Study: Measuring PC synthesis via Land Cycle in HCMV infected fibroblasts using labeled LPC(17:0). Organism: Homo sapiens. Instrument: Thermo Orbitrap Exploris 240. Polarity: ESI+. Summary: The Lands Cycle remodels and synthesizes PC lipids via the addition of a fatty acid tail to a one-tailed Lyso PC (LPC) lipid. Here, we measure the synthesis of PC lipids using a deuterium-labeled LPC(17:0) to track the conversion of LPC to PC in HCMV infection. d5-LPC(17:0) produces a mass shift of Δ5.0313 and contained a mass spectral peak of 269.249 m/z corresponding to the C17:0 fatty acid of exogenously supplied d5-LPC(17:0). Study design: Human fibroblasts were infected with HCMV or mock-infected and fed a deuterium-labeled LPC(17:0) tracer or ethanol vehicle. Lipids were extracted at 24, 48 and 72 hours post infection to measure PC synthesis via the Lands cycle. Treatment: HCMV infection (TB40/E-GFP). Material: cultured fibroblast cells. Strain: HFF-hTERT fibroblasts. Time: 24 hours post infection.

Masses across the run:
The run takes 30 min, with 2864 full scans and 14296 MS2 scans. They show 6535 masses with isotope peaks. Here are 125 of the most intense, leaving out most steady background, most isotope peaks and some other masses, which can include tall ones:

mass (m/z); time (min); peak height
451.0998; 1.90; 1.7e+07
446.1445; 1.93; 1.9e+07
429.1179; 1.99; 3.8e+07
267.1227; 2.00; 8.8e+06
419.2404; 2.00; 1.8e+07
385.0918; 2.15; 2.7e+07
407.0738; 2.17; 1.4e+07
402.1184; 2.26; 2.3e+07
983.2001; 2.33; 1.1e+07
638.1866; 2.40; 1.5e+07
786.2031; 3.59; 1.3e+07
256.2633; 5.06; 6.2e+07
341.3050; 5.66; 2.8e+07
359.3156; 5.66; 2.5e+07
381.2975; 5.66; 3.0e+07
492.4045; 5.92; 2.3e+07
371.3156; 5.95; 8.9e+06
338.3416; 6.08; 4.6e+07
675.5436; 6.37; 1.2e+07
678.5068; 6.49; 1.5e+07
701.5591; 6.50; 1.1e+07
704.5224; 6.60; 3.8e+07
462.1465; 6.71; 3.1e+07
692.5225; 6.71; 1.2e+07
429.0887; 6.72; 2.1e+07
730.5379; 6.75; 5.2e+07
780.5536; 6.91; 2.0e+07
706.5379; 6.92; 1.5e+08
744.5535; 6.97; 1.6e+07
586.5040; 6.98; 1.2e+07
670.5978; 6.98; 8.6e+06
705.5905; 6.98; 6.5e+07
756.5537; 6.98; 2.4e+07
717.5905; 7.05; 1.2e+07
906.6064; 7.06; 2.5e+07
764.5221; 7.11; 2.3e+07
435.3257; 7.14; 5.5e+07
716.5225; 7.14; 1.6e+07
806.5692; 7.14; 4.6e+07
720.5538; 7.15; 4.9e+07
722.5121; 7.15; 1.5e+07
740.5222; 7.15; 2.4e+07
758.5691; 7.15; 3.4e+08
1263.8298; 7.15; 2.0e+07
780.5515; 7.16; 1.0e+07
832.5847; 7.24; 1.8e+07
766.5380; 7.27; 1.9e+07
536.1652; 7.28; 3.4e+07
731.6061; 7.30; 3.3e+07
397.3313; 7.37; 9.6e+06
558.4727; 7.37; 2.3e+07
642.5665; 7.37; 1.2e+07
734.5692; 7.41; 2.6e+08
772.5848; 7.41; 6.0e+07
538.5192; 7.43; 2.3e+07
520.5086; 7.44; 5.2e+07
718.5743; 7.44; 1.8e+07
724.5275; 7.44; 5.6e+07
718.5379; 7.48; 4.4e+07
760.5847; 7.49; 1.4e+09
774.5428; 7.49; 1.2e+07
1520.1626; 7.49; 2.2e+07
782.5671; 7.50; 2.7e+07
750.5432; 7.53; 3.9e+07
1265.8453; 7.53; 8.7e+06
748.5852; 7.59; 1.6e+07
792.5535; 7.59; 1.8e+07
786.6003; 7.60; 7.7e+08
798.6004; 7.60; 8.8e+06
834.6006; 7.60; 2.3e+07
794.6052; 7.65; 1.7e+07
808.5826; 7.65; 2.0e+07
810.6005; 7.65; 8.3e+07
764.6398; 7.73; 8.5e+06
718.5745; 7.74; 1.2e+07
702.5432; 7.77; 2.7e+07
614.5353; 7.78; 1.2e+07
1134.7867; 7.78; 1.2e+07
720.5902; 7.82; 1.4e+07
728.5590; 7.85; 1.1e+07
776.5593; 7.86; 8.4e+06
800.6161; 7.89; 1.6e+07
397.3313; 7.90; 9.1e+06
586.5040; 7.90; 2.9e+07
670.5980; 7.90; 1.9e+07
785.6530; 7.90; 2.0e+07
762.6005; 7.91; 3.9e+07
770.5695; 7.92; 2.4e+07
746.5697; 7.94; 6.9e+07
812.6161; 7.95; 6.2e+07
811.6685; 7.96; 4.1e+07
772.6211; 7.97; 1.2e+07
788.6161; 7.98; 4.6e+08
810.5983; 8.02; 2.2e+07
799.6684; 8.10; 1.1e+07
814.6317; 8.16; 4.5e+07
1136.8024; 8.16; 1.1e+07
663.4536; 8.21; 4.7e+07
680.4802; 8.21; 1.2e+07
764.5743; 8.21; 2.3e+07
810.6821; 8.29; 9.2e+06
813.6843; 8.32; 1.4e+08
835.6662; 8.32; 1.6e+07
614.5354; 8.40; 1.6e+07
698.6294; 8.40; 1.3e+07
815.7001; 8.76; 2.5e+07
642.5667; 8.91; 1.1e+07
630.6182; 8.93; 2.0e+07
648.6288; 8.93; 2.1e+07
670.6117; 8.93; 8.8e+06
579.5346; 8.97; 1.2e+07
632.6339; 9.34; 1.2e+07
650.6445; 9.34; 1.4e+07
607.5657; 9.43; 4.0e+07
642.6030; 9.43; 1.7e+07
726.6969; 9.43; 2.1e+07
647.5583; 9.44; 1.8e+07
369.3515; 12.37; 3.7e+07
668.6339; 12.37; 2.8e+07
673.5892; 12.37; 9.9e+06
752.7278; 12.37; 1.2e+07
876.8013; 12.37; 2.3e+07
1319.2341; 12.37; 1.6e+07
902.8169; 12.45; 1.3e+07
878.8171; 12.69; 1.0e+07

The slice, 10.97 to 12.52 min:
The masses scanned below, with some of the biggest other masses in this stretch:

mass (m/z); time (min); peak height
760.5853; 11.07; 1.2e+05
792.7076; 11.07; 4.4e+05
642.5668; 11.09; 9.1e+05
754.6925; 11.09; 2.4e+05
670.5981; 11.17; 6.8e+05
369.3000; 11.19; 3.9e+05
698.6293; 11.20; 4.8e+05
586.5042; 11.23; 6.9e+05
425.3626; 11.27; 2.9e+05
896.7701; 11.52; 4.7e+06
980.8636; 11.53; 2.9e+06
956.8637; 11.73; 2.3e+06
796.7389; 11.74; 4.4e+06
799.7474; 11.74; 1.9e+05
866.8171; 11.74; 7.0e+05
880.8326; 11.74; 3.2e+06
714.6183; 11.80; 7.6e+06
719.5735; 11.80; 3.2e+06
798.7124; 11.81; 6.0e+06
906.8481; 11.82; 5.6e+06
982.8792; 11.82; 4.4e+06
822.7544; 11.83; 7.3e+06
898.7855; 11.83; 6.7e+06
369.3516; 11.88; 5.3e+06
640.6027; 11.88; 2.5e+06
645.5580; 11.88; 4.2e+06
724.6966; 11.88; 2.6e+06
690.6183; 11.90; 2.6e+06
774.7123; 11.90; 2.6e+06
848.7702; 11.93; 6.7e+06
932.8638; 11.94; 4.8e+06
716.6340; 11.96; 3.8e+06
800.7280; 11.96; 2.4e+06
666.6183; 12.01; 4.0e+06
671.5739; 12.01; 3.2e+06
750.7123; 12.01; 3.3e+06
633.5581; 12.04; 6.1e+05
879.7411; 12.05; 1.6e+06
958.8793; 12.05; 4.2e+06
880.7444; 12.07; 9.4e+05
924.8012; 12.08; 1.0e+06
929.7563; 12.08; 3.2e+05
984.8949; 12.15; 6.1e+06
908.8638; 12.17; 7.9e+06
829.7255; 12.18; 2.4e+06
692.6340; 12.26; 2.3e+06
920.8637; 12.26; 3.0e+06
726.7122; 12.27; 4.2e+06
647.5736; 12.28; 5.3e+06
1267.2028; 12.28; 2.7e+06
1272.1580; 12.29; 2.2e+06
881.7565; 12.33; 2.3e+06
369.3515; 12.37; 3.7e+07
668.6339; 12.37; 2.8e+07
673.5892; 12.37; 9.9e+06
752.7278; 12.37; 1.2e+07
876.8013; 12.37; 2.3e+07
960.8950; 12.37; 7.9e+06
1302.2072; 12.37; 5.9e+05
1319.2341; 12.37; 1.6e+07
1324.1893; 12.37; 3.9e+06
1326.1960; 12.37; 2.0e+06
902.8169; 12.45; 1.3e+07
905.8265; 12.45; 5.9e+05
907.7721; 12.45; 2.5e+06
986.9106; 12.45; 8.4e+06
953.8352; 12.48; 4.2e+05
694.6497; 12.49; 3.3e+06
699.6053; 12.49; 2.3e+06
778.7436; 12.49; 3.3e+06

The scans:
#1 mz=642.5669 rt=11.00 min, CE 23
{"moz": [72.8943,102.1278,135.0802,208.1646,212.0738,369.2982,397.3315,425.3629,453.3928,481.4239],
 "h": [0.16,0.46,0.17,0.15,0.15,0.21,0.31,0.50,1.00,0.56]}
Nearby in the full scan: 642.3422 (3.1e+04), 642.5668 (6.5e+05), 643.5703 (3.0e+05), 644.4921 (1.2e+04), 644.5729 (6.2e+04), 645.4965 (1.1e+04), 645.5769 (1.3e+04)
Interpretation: Ion formula C38H76NO6+; adduct and structure open. (p = 1.00). Likely class: Glycerolipids.
Peak formulas, by exact mass: 135.0802 = C9H11O+; 397.3315 = C24H45O4+; 425.3629 = C26H49O4+; 453.3928 = C28H53O4+; 481.4239 = C30H57O4+

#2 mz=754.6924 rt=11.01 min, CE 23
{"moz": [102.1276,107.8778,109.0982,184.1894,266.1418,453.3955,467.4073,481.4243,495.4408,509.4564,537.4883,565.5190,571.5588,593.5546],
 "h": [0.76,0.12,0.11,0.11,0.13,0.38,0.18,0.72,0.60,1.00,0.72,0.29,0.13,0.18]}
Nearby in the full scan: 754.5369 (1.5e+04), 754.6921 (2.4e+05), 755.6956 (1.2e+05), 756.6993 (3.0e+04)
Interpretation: Ion formula C46H92NO6+; adduct and structure open. (p = 1.00). Likely class: Glycerolipids.
Peak formulas, by exact mass: 481.4243 = C30H57O4+; 495.4408 = C31H59O4+; 509.4564 = C32H61O4+; 537.4883 = C34H65O4+; 565.5190 = C36H69O4+

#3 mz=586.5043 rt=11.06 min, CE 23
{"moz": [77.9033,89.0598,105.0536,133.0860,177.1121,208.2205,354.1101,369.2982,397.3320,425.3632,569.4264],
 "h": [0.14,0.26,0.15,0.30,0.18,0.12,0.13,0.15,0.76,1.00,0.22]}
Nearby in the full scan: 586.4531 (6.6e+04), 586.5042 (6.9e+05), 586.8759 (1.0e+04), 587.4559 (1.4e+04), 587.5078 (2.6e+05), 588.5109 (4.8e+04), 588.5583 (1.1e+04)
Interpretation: Tentative composition C34H68NO6+.
Peak formulas, by exact mass: 105.0536 = C4H9O3+; 397.3320 = C24H45O4+; 425.3632 = C26H49O4+

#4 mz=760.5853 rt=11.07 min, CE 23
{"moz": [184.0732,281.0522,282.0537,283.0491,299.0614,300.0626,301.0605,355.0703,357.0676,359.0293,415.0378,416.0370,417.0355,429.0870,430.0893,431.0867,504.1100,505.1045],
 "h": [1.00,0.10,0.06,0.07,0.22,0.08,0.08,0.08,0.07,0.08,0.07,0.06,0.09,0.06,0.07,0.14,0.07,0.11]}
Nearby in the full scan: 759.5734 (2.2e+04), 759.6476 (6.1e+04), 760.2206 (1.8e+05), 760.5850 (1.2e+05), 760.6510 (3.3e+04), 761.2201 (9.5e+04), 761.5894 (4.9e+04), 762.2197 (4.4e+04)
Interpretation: Ion C42H83NO8P+, likely [M+H]+ of C42H82NO8P; structure open. (p = 0.92). Likely class: Glycerophospholipids.
Peak formulas, by exact mass: 184.0732 = C5H15NO4P+

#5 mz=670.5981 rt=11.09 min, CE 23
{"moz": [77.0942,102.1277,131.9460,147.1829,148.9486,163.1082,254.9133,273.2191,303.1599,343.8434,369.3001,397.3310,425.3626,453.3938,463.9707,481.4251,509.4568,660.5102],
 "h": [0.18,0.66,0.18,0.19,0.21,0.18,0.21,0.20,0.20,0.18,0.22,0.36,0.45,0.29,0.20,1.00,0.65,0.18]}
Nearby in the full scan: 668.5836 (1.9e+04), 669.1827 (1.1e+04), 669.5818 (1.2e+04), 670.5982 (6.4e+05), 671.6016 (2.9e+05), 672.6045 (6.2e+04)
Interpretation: Ion formula C40H80NO6+; adduct and structure open. (p = 0.99).
Peak formulas, by exact mass: 369.3001 = C22H41O4+; 397.3310 = C24H45O4+; 425.3626 = C26H49O4+; 453.3938 = C28H53O4+; 481.4251 = C30H57O4+; 509.4568 = C32H61O4+

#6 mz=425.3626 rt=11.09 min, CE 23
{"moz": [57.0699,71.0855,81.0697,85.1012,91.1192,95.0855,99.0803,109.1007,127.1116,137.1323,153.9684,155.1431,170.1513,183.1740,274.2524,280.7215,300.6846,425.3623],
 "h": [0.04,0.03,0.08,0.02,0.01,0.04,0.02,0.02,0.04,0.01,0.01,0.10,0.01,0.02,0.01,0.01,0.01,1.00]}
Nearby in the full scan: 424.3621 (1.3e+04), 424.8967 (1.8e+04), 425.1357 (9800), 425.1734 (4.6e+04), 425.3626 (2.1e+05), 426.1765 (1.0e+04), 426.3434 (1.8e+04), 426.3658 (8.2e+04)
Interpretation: Ion formula C26H49O4+; adduct and structure open. May be an in-source fragment. (p = 1.00).
Peak formulas, by exact mass: 57.0699 = C4H9+; 71.0855 = C5H11+; 81.0697 = C6H9+; 85.1012 = C6H13+; 95.0855 = C7H11+; 99.0803 = C6H11O+; 109.1007 = C8H13+; 127.1116 = C8H15O+; 137.1323 = C10H17+; 155.1431 = C10H19O+; 183.1740 = C12H23O+; 425.3623 = C26H49O4+ precursor

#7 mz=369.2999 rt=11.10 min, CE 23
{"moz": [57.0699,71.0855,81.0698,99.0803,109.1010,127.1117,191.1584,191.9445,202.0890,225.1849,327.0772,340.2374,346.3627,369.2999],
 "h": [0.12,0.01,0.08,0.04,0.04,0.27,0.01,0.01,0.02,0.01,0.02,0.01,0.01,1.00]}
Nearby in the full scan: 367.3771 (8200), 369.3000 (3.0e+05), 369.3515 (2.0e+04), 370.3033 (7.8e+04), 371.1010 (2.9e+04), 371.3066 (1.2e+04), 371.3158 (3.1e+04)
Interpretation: Ion formula C22H41O4+; adduct and structure open. (p = 1.00). Likely class: Fatty Acyls. May be an in-source fragment.
Peak formulas, by exact mass: 57.0699 = C4H9+; 71.0855 = C5H11+; 81.0698 = C6H9+; 99.0803 = C6H11O+; 109.1010 = C8H13+; 127.1117 = C8H15O+; 225.1849 = C14H25O2+; 369.2999 = C22H41O4+ precursor

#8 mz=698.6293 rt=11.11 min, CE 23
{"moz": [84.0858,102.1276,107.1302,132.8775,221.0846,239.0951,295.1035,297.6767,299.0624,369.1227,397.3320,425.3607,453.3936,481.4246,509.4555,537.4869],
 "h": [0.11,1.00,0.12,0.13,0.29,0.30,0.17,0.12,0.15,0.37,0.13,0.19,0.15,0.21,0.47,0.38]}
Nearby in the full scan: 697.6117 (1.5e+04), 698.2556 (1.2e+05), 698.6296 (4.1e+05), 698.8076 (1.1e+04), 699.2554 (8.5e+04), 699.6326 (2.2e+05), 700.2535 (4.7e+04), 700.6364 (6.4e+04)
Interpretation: Ion formula C42H84NO6+; adduct and structure open. (p = 0.99).
Peak formulas, by exact mass: 397.3320 = C24H45O4+; 453.3936 = C28H53O4+; 481.4246 = C30H57O4+; 509.4555 = C32H61O4+; 537.4869 = C34H65O4+

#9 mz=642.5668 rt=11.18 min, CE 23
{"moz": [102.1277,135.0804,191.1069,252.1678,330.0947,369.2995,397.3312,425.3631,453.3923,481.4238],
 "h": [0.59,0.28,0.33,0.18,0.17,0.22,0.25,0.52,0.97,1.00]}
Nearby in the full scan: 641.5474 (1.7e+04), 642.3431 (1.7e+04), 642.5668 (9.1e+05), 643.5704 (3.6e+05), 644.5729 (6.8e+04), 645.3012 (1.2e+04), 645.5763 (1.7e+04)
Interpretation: Ion formula C38H76NO6+; adduct and structure open. (p = 1.00). Likely class: Glycerolipids.
Peak formulas, by exact mass: 135.0804 = C9H11O+; 191.1069 = C12H15O2+; 369.2995 = C22H41O4+; 397.3312 = C24H45O4+; 425.3631 = C26H49O4+; 453.3923 = C28H53O4+; 481.4238 = C30H57O4+

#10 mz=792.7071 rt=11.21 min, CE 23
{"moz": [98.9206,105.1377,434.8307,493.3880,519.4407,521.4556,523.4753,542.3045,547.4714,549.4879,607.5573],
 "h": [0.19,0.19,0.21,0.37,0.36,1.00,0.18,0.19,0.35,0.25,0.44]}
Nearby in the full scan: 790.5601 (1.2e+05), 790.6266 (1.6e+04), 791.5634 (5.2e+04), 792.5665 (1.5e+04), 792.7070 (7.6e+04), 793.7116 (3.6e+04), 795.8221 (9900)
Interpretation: Lipid: TG 46:2 (C49H90O6, [M+NH4]+).
Peak formulas, by exact mass: 493.3880 = C30H53O5+; 519.4407 = C33H59O4+; 521.4556 = C33H61O4+; 547.4714 = C35H63O4+; 549.4879 = C35H65O4+

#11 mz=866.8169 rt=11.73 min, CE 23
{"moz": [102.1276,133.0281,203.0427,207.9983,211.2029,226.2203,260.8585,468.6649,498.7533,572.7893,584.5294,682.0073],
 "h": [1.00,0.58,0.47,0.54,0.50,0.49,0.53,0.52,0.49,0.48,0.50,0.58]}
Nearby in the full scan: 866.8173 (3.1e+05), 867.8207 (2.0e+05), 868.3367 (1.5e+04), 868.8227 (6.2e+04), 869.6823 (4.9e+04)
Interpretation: Tentative composition C54H108NO6+.

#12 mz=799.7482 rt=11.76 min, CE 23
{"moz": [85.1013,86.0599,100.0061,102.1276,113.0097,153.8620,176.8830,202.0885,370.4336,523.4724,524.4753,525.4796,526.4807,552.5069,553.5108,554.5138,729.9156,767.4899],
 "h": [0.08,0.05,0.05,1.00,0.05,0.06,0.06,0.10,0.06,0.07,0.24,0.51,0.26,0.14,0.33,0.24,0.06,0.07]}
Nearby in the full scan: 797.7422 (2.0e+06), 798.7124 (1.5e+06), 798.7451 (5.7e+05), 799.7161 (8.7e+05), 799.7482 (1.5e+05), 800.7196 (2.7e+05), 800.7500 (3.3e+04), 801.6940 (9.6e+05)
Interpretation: Tentative composition C48H99N2O6+. This ion alone may not settle the call. The spectrum may be mixed.

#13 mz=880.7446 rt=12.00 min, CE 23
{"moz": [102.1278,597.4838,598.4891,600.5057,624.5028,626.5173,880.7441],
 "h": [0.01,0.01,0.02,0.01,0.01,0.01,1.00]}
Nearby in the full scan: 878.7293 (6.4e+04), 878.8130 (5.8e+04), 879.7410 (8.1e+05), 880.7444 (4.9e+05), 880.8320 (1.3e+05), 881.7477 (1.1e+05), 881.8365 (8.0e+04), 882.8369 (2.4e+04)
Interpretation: Tentative composition C55H100NaO6+. The selected precursor is its M+1 isotope peak.

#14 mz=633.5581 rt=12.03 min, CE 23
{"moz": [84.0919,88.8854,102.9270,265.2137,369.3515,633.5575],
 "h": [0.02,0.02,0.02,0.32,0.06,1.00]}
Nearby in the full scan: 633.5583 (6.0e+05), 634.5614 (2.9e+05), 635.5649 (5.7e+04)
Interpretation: Ranked ion formulas (unconfirmed): C42H74NaO2+, score 0.11. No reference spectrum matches.

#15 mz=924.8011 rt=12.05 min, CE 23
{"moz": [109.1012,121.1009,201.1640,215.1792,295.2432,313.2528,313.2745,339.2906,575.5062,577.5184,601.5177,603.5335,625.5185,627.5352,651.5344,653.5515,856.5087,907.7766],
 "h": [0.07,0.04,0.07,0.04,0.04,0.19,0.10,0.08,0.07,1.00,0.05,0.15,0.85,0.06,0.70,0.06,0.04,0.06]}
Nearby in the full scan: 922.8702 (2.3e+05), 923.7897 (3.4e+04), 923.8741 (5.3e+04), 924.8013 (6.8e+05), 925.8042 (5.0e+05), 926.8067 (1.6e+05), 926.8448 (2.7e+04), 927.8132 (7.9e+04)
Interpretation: Lipid: TG 56:6 (C59H102O6, [M+NH4]+).
Peak formulas, by exact mass: 109.1012 = C8H13+; 121.1009 = C9H13+; 201.1640 = C15H21+; 215.1792 = C16H23+; 313.2528 = C22H33O+; 313.2745 = C19H37O3+; 577.5184 = C37H69O4+; 601.5177 = C39H69O4+; 603.5335 = C39H71O4+; 625.5185 = C41H69O4+; 627.5352 = C41H71O4+; 651.5344 = C43H71O4+; 653.5515 = C43H73O4+; 907.7766 = C59H103O6+

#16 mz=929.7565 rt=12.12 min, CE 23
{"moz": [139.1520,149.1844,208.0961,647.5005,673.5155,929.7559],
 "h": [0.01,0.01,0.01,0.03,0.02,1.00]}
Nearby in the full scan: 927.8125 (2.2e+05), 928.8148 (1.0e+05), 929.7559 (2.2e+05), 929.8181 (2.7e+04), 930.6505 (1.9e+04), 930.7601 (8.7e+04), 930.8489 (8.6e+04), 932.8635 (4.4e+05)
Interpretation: Elutes with scan 15, and the two masses fit one molecule, C59H102O6, as [M+NH4]+ there and [M+Na]+ here. The ion is then C59H102NaO6+.
Peak formulas, by exact mass: 647.5005 = C41H68NaO4+; 673.5155 = C43H70NaO4+; 929.7559 = C59H102NaO6+ precursor

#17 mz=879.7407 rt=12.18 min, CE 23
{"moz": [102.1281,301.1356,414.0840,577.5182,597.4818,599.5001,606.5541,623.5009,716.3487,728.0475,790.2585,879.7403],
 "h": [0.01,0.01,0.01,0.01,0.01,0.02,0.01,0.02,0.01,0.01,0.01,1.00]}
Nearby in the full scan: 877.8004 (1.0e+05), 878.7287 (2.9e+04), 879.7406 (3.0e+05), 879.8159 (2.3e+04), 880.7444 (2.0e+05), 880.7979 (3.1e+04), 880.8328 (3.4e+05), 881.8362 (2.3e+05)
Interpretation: Tentative composition C55H100NaO6+. A better scan would help confirm this.

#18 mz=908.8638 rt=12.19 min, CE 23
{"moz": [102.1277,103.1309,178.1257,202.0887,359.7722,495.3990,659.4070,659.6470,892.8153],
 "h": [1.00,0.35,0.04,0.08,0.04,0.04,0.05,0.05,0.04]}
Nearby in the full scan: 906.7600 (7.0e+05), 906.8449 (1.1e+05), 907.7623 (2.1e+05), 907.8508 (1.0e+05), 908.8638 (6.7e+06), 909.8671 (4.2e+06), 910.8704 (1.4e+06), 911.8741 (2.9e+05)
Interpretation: Ion formula C57H114NO6+; adduct and structure open. (p = 1.00) Likely class: Glycerolipids.

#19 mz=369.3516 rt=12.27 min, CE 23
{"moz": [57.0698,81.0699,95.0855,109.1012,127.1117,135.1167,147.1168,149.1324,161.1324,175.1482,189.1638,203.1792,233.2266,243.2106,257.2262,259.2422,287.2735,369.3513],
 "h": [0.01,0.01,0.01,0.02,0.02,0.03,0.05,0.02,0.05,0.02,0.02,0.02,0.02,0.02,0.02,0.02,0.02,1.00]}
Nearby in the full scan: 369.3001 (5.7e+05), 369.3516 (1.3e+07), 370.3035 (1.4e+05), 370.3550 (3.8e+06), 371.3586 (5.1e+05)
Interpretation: Ion formula C27H45+; adduct and structure open. (p = 1.00). Likely class: Steroids and steroid derivatives. May be an in-source fragment.
Peak formulas, by exact mass: 57.0698 = C4H9+; 81.0699 = C6H9+; 95.0855 = C7H11+; 109.1012 = C8H13+; 135.1167 = C10H15+; 147.1168 = C11H15+; 149.1324 = C11H17+; 161.1324 = C12H17+; 175.1482 = C13H19+; 189.1638 = C14H21+; 203.1792 = C15H23+; 233.2266 = C17H29+; 243.2106 = C18H27+; 257.2262 = C19H29+; 259.2422 = C19H31+; 287.2735 = C21H35+; 369.3513 = C27H45+ precursor

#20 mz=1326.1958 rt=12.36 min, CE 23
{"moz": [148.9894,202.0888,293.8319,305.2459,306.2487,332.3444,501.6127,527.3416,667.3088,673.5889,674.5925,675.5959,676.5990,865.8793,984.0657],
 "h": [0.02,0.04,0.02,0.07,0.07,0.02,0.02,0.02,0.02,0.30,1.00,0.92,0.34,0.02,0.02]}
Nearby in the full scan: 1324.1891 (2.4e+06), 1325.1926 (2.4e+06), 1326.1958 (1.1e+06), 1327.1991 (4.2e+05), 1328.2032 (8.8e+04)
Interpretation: Tentative composition C90H156NaO4+. The selected precursor is its M+2 isotope peak.

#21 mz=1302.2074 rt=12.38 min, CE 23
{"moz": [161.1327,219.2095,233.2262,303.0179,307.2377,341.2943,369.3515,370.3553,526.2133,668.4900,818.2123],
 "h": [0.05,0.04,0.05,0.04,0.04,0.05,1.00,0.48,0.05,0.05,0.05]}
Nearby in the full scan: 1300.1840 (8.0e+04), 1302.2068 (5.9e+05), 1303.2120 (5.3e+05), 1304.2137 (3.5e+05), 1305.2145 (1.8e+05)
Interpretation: [2M+H]+ of CE 18:1, C45H78O2. This ion alone may not settle the call. (p = 0.91).
Peak formulas, by exact mass: 161.1327 = C12H17+; 233.2262 = C17H29+; 369.3515 = C27H45+

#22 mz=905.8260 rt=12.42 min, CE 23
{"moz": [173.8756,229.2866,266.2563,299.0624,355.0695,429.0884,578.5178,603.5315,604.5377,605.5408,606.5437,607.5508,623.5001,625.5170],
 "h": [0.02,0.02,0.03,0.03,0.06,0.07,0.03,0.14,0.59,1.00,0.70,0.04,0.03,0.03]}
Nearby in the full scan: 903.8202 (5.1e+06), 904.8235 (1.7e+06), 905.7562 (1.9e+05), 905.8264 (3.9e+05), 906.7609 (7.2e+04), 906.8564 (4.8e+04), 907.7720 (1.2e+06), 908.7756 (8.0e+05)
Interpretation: Tentative composition C56H109N2O6+. This ion alone may not settle the call. (p = 0.88).
Peak formulas, by exact mass: 603.5315 = C34H71N2O6+; 606.5437 = C38H72NO4+

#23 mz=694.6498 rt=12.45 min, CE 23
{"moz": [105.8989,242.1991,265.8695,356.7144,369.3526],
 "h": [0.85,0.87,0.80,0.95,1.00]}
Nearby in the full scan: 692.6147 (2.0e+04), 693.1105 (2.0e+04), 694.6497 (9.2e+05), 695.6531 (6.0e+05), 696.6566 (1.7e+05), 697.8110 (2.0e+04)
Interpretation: Lipid: CE 20:2 (C47H80O2, [M+NH4]+).

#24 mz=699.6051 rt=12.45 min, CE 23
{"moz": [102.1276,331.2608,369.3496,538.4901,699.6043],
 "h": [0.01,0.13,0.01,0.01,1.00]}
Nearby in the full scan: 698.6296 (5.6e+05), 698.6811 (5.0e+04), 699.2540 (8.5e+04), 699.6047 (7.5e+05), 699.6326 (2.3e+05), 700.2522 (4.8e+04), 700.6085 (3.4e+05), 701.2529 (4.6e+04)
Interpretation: Appears at about the same time as scan 23, and the two masses fit one molecule, C47H80O2, as [M+NH4]+ there and [M+Na]+ here. [M+Na]+ of CE 20:2, C47H80O2. (p = 0.91).
Peak formulas, by exact mass: 331.2608 = C20H36NaO2+; 699.6043 = C47H80NaO2+ precursor

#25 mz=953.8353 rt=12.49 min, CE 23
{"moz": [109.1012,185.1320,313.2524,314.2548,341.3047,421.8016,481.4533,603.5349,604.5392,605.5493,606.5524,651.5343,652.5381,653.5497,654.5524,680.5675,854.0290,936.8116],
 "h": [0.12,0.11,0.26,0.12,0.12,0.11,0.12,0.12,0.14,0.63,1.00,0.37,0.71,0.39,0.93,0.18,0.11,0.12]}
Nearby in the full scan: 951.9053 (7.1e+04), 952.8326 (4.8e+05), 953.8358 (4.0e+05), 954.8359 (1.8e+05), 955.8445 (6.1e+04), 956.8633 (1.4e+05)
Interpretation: Ion formula C61H110NO6+; adduct and structure open. The selected precursor is its M+1 isotope peak.

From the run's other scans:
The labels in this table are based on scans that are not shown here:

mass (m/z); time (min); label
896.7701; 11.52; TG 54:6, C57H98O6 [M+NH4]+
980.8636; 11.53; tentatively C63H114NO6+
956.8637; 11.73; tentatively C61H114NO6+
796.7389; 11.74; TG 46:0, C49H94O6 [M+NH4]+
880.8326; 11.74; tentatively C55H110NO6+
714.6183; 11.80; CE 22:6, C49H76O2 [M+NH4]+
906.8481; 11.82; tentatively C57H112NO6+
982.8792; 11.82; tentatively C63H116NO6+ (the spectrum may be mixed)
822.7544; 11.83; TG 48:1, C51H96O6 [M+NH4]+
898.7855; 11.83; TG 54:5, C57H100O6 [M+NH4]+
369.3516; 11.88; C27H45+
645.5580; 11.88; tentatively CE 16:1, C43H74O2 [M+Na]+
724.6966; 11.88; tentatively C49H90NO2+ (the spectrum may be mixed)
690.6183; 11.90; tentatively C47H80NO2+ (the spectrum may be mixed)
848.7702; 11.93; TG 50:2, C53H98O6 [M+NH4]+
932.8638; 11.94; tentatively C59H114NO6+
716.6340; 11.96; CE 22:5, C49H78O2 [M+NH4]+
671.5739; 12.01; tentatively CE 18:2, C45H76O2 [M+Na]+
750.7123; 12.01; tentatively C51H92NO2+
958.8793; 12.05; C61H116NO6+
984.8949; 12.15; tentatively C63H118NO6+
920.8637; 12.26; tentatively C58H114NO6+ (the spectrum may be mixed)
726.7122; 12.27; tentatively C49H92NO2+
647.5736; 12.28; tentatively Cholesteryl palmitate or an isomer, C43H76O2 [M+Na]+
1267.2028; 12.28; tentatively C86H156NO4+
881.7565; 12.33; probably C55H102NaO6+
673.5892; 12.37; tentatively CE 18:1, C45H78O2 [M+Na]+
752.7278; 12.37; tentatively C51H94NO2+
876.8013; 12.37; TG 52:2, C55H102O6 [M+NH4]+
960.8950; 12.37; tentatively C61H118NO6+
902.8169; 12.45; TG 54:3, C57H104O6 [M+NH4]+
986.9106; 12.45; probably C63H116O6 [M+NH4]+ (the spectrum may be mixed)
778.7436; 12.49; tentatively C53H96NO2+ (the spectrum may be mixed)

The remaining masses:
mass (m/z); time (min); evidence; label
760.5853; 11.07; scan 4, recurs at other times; probably C42H82NO8P [M+H]+ (perhaps background, or a peak's tail)
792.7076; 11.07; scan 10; TG 46:2, C49H90O6 [M+NH4]+
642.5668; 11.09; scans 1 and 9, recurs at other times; C38H76NO6+ (perhaps background, or a peak's tail)
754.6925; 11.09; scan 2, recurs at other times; C46H92NO6+ (perhaps background, or a peak's tail)
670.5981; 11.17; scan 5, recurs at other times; C40H80NO6+ (perhaps background, or a peak's tail)
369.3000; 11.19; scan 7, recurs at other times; C22H41O4+ (perhaps background, or a peak's tail)
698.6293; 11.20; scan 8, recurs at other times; C42H84NO6+ (perhaps background, or a peak's tail)
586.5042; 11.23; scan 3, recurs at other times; tentatively C34H68NO6+ (perhaps background, or a peak's tail)
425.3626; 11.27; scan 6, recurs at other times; C26H49O4+ (perhaps background, or a peak's tail)
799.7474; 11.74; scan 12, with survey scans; probably an isotope peak of 796.7389, and not the ion that its scan alone suggests
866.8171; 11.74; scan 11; tentatively C54H108NO6+
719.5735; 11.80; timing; probably [M+Na]+ of the molecule that gives 714.6183 (CE 22:6)
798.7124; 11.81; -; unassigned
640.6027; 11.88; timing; probably [M+NH4]+ of the molecule that gives 645.5580 (tentatively CE 16:1)
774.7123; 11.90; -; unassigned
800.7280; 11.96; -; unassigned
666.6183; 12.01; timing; probably [M+NH4]+ of the molecule that gives 671.5739 (tentatively CE 18:2)
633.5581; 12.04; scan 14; unassigned
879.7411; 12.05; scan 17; tentatively C55H100NaO6+
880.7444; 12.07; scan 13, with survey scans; probably an isotope peak of 879.7411
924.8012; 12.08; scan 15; TG 56:6, C59H102O6 [M+NH4]+
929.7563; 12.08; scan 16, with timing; probably [M+Na]+ of the molecule that gives 924.8012 (TG 56:6)
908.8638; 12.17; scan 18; C57H114NO6+
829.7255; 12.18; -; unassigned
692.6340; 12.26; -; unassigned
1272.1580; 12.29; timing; probably [2M+Na]+ of the molecule that gives 647.5736 (tentatively Cholesteryl palmitate or an isomer)
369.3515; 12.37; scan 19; C27H45+
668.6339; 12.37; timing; probably [M+NH4]+ of the molecule that gives 1302.2072 (likely CE 18:1)
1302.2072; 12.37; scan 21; likely CE 18:1, C45H78O2 [2M+H]+
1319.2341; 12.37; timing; probably [2M+NH4]+ of the molecule that gives 1302.2072 (likely CE 18:1)
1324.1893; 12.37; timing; probably [2M+Na]+ of the molecule that gives 1302.2072 (likely CE 18:1)
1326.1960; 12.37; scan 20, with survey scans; probably an isotope peak of 1324.1893
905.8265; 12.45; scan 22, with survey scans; probably an isotope peak of 902.8169, and not the ion that its scan alone suggests
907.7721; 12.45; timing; probably [M+Na]+ of the molecule that gives 902.8169 (TG 54:3)
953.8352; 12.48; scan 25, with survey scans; probably an isotope peak of 952.8325
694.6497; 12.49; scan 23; CE 20:2, C47H80O2 [M+NH4]+
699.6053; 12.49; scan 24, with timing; probably [M+Na]+ of the molecule that gives 694.6497 (CE 20:2)

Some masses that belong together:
- At 11.80 min, 2 masses probably come from one molecule, CE 22:6 (C49H76O2): 714.6183 [M+NH4]+ and 719.5735 [M+Na]+.
- At 11.88 min, 2 masses probably come from one molecule, tentatively CE 16:1 (C43H74O2): 645.5580 [M+Na]+ and 640.6027 [M+NH4]+.
- At 12.01 min, 2 masses probably come from one molecule, tentatively CE 18:2 (C45H76O2): 671.5739 [M+Na]+ and 666.6183 [M+NH4]+.
- At 12.08 min, 2 masses probably come from one molecule, TG 56:6 (C59H102O6): 924.8012 [M+NH4]+ and 929.7563 [M+Na]+.
- At 12.28 min, 2 masses probably come from one molecule, tentatively Cholesteryl palmitate or an isomer (C43H76O2): 647.5736 [M+Na]+ and 1272.1580 [2M+Na]+.
- At 12.37 min, 4 masses probably come from one molecule, likely CE 18:1 (C45H78O2): 1302.2072 [2M+H]+, 668.6339 [M+NH4]+, 1324.1893 [2M+Na]+ and 1319.2341 [2M+NH4]+.
- At 12.45 min, 2 masses probably come from one molecule, TG 54:3 (C57H104O6): 902.8169 [M+NH4]+ and 907.7721 [M+Na]+.
- At 12.49 min, 2 masses probably come from one molecule, CE 20:2 (C47H80O2): 694.6497 [M+NH4]+ and 699.6053 [M+Na]+.